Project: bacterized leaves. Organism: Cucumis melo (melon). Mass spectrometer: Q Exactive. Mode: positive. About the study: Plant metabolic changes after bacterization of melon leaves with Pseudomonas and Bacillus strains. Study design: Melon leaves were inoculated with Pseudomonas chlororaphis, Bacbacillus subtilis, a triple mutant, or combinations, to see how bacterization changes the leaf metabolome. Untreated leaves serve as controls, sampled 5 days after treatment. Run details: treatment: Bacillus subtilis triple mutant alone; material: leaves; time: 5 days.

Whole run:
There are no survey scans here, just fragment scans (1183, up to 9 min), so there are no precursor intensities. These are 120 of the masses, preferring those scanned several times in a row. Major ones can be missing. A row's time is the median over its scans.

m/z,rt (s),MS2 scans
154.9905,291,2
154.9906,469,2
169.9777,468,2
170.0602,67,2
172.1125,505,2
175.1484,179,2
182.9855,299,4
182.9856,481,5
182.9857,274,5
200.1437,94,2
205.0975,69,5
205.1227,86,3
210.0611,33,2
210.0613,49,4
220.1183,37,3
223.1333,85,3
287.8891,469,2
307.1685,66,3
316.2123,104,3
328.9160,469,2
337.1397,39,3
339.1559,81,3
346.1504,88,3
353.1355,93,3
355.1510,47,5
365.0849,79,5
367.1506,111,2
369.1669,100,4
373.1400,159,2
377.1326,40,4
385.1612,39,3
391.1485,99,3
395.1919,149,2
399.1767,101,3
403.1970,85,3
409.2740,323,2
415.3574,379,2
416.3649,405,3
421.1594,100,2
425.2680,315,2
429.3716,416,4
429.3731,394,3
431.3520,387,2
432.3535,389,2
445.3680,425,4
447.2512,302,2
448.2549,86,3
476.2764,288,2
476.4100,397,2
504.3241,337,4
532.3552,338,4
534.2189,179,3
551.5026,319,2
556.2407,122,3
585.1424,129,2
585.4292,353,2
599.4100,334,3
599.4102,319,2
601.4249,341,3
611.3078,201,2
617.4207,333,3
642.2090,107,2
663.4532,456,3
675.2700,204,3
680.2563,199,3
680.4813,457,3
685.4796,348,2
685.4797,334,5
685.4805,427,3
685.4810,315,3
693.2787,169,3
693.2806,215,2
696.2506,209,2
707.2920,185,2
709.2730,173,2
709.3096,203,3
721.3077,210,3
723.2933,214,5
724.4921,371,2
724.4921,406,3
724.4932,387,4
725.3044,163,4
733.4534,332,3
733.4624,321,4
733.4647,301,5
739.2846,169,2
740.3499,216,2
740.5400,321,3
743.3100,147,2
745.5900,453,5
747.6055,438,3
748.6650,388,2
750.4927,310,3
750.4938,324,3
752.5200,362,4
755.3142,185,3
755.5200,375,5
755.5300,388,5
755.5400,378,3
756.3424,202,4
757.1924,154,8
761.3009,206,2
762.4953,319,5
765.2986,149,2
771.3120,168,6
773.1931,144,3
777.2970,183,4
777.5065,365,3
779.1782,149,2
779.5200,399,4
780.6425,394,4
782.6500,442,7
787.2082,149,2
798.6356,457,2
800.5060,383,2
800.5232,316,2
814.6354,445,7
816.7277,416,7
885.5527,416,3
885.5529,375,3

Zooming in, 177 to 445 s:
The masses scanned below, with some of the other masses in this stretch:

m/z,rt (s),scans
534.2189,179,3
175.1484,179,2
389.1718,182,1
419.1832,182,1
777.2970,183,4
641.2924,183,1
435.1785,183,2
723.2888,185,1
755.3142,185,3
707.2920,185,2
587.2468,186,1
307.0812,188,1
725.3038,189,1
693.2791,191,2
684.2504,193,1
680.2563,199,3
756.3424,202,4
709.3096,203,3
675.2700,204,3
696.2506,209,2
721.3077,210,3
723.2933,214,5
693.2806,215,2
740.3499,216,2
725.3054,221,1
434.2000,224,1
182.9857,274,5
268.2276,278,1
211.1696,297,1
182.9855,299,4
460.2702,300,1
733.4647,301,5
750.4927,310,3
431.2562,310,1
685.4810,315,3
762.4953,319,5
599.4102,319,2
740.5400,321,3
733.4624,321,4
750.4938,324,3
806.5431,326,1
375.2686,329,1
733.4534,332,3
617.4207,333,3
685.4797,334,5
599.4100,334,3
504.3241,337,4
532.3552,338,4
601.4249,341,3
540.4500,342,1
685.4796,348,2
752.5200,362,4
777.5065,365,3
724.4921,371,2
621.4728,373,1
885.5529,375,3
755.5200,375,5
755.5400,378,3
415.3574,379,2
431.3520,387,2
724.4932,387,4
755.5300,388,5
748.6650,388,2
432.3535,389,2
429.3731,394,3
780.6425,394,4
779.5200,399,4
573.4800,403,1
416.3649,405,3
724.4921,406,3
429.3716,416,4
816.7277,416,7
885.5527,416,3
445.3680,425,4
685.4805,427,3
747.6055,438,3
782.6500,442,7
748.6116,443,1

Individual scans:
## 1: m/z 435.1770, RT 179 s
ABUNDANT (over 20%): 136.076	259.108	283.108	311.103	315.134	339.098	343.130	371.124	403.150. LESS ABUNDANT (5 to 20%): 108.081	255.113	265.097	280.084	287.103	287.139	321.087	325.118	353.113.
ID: Ion C21H27N2O8+, likely [M+H]+ of C21H26N2O8; structure open. (p = 0.81).
Peaks:
108.081 = C7H10N+
136.076 = C8H10NO+
255.113 = C15H15N2O2+ (loss of C6H12O6)
259.108 = C14H15N2O3+ (loss of C7H12O5)
283.108 = C16H15N2O3+ (loss of C5H12O5)
287.103 = C15H15N2O4+ (loss of C6H12O4)
287.139 = C16H19N2O3+ (loss of C5H8O5)
315.134 = C17H19N2O4+ (loss of C4H8O4)
321.087 = C18H13N2O4+
325.118 = C18H17N2O4+
339.098 = C18H15N2O5+
343.130 = C18H19N2O5+ (loss of C3H8O3)
353.113 = C19H17N2O5+
371.124 = C19H19N2O6+
403.150 = C20H23N2O7+ (loss of CH4O)

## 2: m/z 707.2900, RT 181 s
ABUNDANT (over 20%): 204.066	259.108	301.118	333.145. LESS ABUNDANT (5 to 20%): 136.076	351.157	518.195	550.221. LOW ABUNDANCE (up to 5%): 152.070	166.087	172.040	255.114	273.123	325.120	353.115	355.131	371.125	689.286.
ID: Ion formula probably C36H43N4O11+. This scan alone may not settle the call. (p = 0.70).
Peaks:
136.076 = C8H10NO+
204.066 = C11H10NO3+
259.108 = C14H15N2O3+
301.118 = C16H17N2O4+
333.145 = C17H21N2O5+
351.157 = C20H21N3O3+•

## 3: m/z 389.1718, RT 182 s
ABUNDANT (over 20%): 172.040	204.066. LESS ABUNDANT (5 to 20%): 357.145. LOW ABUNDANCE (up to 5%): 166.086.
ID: Ion C20H25N2O6+, likely [M+H]+ of C20H24N2O6; structure open. (p = 0.74).
Peaks:
172.040 = C10H6NO2+
204.066 = C11H10NO3+ (loss of C9H15NO3)
357.145 = C19H21N2O5+ (loss of CH4O)

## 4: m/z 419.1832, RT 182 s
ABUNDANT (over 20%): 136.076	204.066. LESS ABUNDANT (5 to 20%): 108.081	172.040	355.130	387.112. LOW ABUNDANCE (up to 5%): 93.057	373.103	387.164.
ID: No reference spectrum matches. Formula: undetermined. By mass alone: 136.076 C8H10NO+, 108.081 C7H10N+. Often a marker: 136.076 (tyrosine immonium); isomers are possible.

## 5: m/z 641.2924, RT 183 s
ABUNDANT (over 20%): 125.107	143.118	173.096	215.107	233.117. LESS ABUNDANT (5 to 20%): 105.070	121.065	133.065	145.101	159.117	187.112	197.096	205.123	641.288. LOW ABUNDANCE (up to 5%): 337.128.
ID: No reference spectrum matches. Ranked ion formulas (unconfirmed): C30H45N2O13+, score 0.47. By mass alone: 159.117 C12H15+, 145.101 C11H13+, 143.118 C7H15N2O+, 125.107 C7H13N2+, 121.065 C8H9O+, 105.070 C8H9+.

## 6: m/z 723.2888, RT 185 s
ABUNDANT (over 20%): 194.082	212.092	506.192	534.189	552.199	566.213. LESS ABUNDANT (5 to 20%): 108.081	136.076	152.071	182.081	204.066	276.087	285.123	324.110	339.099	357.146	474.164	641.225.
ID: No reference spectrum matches. Formula: undetermined. By mass alone: 152.071 C8H10NO2+, 136.076 C8H10NO+, 108.081 C7H10N+. Often a marker: 136.076 (tyrosine immonium); isomers are possible.

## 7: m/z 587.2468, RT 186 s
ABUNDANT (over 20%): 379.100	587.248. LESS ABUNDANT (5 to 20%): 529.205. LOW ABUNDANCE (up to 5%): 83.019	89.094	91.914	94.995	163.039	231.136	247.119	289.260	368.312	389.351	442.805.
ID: Ion C29H40NaO11+, likely [M+Na]+ of C29H40O11; structure open. (p = 0.98).
Peaks:
163.039 = C9H7O3+
231.136 = C13H20NaO2+
379.100 = C16H20NaO9+
529.205 = C26H34NaO10+ (loss of C3H6O)
587.248 = C29H40NaO11+ precursor

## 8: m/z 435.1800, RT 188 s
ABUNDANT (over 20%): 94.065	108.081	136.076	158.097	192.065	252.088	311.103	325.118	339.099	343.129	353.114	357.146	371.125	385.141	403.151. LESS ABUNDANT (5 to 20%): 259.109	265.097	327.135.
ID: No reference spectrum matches. Formula: undetermined. By mass alone: 158.097 C11H12N+, 136.076 C8H10NO+, 108.081 C7H10N+, 94.065 C6H8N+. Often a marker: 136.076 (tyrosine immonium); isomers are possible.

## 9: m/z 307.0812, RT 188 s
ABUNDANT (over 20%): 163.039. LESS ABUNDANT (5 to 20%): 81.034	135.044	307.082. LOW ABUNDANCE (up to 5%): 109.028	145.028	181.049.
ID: Composition C15H15O7+; not identified further. (p = 0.95).
Peaks:
81.034 = C5H5O+
135.044 = C8H7O2+ (loss of C7H8O5)
163.039 = C9H7O3+ (loss of C6H8O4)
307.082 = C15H15O7+ precursor

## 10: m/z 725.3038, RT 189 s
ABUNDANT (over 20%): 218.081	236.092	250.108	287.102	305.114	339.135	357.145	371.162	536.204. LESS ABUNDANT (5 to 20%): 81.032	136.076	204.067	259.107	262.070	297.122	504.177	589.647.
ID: Ion formula probably C36H45N4O12+. This ion alone may not settle the call. (p = 0.77).
Peaks:
136.076 = C8H10NO+
204.067 = C11H10NO3+
218.081 = C12H12NO3+
236.092 = C12H14NO4+
250.108 = C13H16NO4+
259.107 = C14H15N2O3+
305.114 = C15H17N2O5+
339.135 = C19H19N2O4+
357.145 = C19H21N2O5+
371.162 = C20H23N2O5+
504.177 = C27H26N3O7+
536.204 = C28H30N3O8+ (loss of C8H15NO4)

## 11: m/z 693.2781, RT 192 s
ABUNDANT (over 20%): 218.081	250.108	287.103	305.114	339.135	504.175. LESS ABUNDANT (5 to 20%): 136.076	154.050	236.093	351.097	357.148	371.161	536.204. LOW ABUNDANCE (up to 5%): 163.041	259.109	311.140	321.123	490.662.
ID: Ion formula probably C35H41N4O11+. This ion alone may not settle the call. (p = 0.86).
Peaks:
136.076 = C8H10NO+
154.050 = C7H8NO3+
218.081 = C12H12NO3+
236.093 = C12H14NO4+
250.108 = C13H16NO4+
287.103 = C15H15N2O4+
305.114 = C15H17N2O5+
311.140 = C18H19N2O3+
321.123 = C19H17N2O3+
339.135 = C19H19N2O4+
351.097 = C19H15N2O5+
371.161 = C20H23N2O5+
536.204 = C28H30N3O8+ (loss of C7H11NO3)

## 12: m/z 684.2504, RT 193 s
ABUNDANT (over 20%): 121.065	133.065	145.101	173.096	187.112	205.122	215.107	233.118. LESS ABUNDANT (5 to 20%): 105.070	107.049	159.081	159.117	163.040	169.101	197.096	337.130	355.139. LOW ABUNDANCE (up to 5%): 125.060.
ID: Ion formula probably C31H42NO16+. (p = 0.66).
Peaks:
105.070 = C8H9+
107.049 = C7H7O+
121.065 = C8H9O+
125.060 = C7H9O2+
133.065 = C9H9O+
145.101 = C11H13+
159.081 = C11H11O+
159.117 = C12H15+
163.040 = C9H7O3+
169.101 = C13H13+
173.096 = C12H13O+
187.112 = C13H15O+
197.096 = C14H13O+
205.122 = C13H17O2+
215.107 = C14H15O2+
233.118 = C14H17O3+
337.130 = C17H21O7+
355.139 = C17H23O8+

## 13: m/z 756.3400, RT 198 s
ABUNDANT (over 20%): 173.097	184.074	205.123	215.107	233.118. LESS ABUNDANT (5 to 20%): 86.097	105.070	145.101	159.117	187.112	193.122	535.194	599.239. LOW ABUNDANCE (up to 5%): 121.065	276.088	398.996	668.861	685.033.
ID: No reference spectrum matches. Formula: undetermined. By mass alone: 159.117 C12H15+, 145.101 C11H13+, 105.070 C8H9+, 86.097 C5H12N+.

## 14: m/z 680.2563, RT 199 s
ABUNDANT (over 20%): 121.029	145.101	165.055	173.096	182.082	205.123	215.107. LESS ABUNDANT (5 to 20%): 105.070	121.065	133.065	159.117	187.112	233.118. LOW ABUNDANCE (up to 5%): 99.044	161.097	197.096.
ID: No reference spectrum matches. Ranked ion formulas (unconfirmed): C32H42NO15+, score 0.78. If right, neutral C32H38O15, [M+NH4]+. Under C32H42NO15+: fragments: 233.118 C14H17O3+, 215.107 C14H15O2+, 205.123 C13H17O2+, 187.112 C13H15O+, 182.082 C9H12NO3+, 173.096 C12H13O+, 165.055 C9H9O3+, 159.117 C12H15+, 145.101 C11H13+, 133.065 C9H9O+, 121.065 C8H9O+, 121.029 C7H5O2+, 105.070 C8H9+.

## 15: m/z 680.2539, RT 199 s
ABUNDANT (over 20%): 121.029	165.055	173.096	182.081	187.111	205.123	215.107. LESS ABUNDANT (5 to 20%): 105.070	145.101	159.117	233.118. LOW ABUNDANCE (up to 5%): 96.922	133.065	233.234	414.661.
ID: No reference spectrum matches. Ranked ion formulas (unconfirmed): C30H43NNaO15+, score 0.27; C32H42NO15+, score 0.11. By mass alone: 159.117 C12H15+, 145.101 C11H13+, 105.070 C8H9+.

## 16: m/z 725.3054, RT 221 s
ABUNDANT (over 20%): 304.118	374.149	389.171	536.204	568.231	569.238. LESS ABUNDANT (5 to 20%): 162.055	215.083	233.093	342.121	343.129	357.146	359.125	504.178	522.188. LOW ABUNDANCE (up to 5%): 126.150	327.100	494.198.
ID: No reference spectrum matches. Ranked ion formulas (unconfirmed): C39H46N2NaO10+, score 0.33.

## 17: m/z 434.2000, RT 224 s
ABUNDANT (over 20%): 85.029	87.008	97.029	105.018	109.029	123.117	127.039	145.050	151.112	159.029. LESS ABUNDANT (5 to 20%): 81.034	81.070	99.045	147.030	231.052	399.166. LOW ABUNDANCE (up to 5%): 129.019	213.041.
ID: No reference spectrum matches. Ranked ion formulas (unconfirmed): C23H32NO5S+, score 0.53; C17H33NNaO10+, score 0.24. If right, neutral C23H31NO5S, [M+H]+. Under C23H32NO5S+: peaks explained: 159.029 C6H7O5+, 151.112 C10H15O+, 147.030 C5H7O5+, 145.050 C6H9O4+, 129.019 C5H5O4+, 127.039 C6H7O3+, 123.117 C9H15+, 109.029 C6H5O2+, 105.018 C3H5O4+, 99.045 C5H7O2+, 97.029 C5H5O2+, 87.008 C3H3O3+, 85.029 C4H5O2+, 81.070 C6H9+, 81.034 C5H5O+.

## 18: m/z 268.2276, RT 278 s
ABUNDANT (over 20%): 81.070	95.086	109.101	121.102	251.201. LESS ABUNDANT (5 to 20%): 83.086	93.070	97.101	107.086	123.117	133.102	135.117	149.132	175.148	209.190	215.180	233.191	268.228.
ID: Composition C16H30NO2+; not identified further. (p = 0.97).
Peaks:
81.070 = C6H9+ (loss of C10H21NO2)
83.086 = C6H11+ (loss of C10H19NO2)
93.070 = C7H9+ (loss of C9H21NO2)
95.086 = C7H11+ (loss of C9H19NO2)
97.101 = C7H13+ (loss of C9H17NO2)
107.086 = C8H11+ (loss of C8H19NO2)
109.101 = C8H13+ (loss of C8H17NO2)
121.102 = C9H13+ (loss of C7H17NO2)
123.117 = C9H15+ (loss of C7H15NO2)
133.102 = C10H13+
135.117 = C10H15+ (loss of C6H15NO2)
149.132 = C11H17+ (loss of C5H13NO2)
175.148 = C13H19+
209.190 = C14H25O+ (loss of C2H5NO)
215.180 = C16H23+ (loss of 2 H2O + NH3)
233.191 = C16H25O+ (loss of H2O + NH3)
251.201 = C16H27O2+ (loss of NH3)
268.228 = C16H30NO2+ precursor

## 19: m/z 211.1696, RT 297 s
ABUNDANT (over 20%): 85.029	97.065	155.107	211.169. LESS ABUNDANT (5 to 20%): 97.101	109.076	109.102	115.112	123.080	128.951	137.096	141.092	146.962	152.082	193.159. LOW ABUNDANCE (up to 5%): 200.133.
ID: Composition C13H23O2+; not identified further. (p = 1.00).
Peaks:
85.029 = C4H5O2+ (loss of C9H18)
97.065 = C6H9O+ (loss of C7H14O)
97.101 = C7H13+ (loss of C6H10O2)
109.102 = C8H13+ (loss of C5H10O2)
115.112 = C7H15O+ (loss of C6H8O)
123.080 = C8H11O+ (loss of C5H12O)
137.096 = C9H13O+ (loss of C4H10O)
141.092 = C8H13O2+ (loss of C5H10)
155.107 = C9H15O2+ (loss of C4H8)
193.159 = C13H21O+ (loss of H2O)
211.169 = C13H23O2+ precursor

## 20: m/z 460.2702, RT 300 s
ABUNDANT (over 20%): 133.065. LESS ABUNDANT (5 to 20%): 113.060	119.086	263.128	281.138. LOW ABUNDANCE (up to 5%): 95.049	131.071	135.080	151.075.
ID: Ion formula probably C26H38NO6+. (p = 0.84).
Peaks:
113.060 = C6H9O2+
119.086 = C9H11+
131.071 = C6H11O3+
133.065 = C9H9O+
263.128 = C15H19O4+ (loss of C11H19NO2)
281.138 = C15H21O5+ (loss of C11H17NO)

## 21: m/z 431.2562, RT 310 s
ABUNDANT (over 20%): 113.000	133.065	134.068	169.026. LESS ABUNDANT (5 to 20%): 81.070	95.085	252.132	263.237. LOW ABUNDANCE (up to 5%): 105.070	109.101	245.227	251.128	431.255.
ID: Composition C22H40O6P+; not identified further. This ion alone may not settle the call. (p = 0.97).
Peaks:
81.070 = C6H9+
95.085 = C7H11+
109.101 = C8H13+
113.000 = CH6O4P+
133.065 = C9H9O+
169.026 = C4H10O5P+
245.227 = C18H29+ (loss of C4H11O6P)
263.237 = C18H31O+ (loss of C4H9O5P)
431.255 = C22H40O6P+ precursor

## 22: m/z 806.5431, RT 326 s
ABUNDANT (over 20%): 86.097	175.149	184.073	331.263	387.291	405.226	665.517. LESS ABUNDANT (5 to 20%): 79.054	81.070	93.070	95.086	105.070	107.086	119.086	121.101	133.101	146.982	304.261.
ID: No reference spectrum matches. Formula: undetermined. By mass alone: 133.101 C10H13+, 121.101 C9H13+, 119.086 C9H11+, 107.086 C8H11+, 105.070 C8H9+, 95.086 C7H11+, 93.070 C7H9+, 86.097 C5H12N+, 81.070 C6H9+, 79.054 C6H7+.

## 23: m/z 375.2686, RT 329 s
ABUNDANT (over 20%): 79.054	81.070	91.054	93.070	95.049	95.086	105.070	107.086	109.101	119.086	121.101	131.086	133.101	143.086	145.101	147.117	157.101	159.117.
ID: Ion formula probably C27H35O+. (p = 0.74).
Peaks:
79.054 = C6H7+
81.070 = C6H9+
91.054 = C7H7+
93.070 = C7H9+
95.049 = C6H7O+
95.086 = C7H11+
105.070 = C8H9+
107.086 = C8H11+
109.101 = C8H13+
119.086 = C9H11+
121.101 = C9H13+
131.086 = C10H11+
133.101 = C10H13+
143.086 = C11H11+
145.101 = C11H13+
147.117 = C11H15+
157.101 = C12H13+
159.117 = C12H15+

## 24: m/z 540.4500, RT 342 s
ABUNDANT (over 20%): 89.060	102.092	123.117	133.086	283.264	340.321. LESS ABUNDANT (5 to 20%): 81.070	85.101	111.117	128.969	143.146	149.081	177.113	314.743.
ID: Composition C28H62NO8+; not identified further. (p = 0.99). Likely class: Organooxygen compounds.
Peaks:
81.070 = C6H9+
85.101 = C6H13+
111.117 = C8H15+
123.117 = C9H15+
149.081 = C6H13O4+
283.264 = C18H35O2+

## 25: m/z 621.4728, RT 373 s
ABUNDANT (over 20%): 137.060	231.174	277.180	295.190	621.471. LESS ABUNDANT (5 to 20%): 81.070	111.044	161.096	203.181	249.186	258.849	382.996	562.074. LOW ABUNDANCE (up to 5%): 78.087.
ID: Ion formula probably C37H65O7+. (p = 0.64).
Peaks:
81.070 = C6H9+
111.044 = C6H7O2+
137.060 = C8H9O2+
161.096 = C11H13O+
203.181 = C15H23+
231.174 = C16H23O+
249.186 = C16H25O2+
277.180 = C17H25O3+
295.190 = C17H27O4+
621.471 = C37H65O7+ precursor

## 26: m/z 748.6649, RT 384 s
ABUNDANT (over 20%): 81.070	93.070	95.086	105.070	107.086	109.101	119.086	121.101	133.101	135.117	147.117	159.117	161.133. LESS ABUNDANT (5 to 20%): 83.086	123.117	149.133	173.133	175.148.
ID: Ion formula probably C50H86NO3+. (p = 0.58).
Peaks:
81.070 = C6H9+
83.086 = C6H11+
93.070 = C7H9+
95.086 = C7H11+
105.070 = C8H9+
107.086 = C8H11+
109.101 = C8H13+
119.086 = C9H11+
121.101 = C9H13+
123.117 = C9H15+
133.101 = C10H13+
135.117 = C10H15+
147.117 = C11H15+
149.133 = C11H17+
159.117 = C12H15+
161.133 = C12H17+
173.133 = C13H17+
175.148 = C13H19+

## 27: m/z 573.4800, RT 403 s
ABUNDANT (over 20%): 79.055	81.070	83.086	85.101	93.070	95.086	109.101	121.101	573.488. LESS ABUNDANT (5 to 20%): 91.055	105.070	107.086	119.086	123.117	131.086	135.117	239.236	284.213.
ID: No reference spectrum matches. Formula: undetermined. By mass alone: 135.117 C10H15+, 131.086 C10H11+, 123.117 C9H15+, 121.101 C9H13+, 109.101 C8H13+, 107.086 C8H11+, 105.070 C8H9+, 95.086 C7H11+, 93.070 C7H9+, 91.055 C7H7+, 85.101 C6H13+, 83.086 C6H11+, 81.070 C6H9+, 79.055 C6H7+. Often a marker: 91.055 (benzyl or tropylium); isomers are possible.

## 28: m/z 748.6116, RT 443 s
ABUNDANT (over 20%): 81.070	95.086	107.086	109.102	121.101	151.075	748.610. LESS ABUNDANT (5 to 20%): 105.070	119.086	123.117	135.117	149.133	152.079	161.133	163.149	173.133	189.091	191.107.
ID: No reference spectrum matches. Ranked ion formulas (unconfirmed): C45H82NO7+, score 0.31. By mass alone: 173.133 C13H17+, 163.149 C12H19+, 161.133 C12H17+, 149.133 C11H17+, 135.117 C10H15+, 123.117 C9H15+, 121.101 C9H13+, 119.086 C9H11+, 109.102 C8H13+, 107.086 C8H11+, 105.070 C8H9+, 95.086 C7H11+, 81.070 C6H9+.

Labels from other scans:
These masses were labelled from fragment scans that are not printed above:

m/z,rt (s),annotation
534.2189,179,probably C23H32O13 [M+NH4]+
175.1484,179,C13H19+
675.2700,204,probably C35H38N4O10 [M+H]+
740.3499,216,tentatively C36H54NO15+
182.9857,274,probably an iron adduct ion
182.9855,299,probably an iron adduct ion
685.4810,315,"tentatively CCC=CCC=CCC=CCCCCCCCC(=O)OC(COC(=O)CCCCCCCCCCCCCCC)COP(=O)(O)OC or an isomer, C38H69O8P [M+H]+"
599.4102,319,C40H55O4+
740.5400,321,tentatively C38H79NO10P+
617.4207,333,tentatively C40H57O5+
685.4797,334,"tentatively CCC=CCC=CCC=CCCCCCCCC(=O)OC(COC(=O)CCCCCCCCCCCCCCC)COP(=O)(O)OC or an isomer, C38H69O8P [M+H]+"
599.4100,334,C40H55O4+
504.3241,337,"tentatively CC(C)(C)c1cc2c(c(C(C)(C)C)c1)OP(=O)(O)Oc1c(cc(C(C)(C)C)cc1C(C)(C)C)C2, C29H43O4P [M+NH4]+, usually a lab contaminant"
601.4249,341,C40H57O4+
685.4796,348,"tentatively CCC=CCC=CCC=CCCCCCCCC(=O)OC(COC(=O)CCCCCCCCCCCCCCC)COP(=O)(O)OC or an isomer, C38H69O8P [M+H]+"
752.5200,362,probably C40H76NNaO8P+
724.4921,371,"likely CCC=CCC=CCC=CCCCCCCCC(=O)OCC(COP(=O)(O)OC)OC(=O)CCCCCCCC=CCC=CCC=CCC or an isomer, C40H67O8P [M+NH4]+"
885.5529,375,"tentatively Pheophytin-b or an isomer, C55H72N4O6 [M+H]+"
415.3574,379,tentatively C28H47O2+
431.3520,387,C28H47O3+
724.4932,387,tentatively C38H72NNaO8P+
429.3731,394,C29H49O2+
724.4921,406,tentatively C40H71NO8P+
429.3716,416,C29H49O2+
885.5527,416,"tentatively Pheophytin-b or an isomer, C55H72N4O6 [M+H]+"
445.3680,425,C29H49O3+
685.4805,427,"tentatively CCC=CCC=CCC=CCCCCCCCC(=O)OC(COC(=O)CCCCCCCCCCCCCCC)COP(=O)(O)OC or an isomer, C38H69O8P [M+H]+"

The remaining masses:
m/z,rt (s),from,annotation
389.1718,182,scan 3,probably C20H24N2O6 [M+H]+
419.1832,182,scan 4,unknown
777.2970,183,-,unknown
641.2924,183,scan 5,unknown
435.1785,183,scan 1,probably C21H26N2O8 [M+H]+
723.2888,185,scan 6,unknown
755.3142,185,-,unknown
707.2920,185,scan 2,tentatively C36H43N4O11+
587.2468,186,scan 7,probably C29H40O11 [M+Na]+
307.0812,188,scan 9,C15H15O7+
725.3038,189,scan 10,tentatively C36H45N4O12+
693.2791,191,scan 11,tentatively C35H41N4O11+
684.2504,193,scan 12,tentatively C31H42NO16+
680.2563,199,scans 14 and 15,unknown
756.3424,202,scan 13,unknown
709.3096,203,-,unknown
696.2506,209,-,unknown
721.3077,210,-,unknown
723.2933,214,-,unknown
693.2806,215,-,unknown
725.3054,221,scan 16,unknown
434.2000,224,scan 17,unknown
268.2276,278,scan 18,C16H30NO2+
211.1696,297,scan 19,C13H23O2+
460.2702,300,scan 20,tentatively C26H38NO6+
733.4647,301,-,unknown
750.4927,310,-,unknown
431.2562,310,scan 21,probably C22H40O6P+
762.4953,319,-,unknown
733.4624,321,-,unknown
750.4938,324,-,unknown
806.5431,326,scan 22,unknown
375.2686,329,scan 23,tentatively C27H35O+
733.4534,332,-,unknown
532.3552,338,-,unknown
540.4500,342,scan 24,C28H62NO8+
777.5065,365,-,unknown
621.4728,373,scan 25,tentatively C37H65O7+
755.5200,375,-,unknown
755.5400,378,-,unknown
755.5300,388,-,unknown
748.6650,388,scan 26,tentatively C50H86NO3+
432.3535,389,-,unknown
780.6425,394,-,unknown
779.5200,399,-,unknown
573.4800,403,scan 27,unknown
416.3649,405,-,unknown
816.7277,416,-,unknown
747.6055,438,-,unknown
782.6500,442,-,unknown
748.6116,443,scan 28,unknown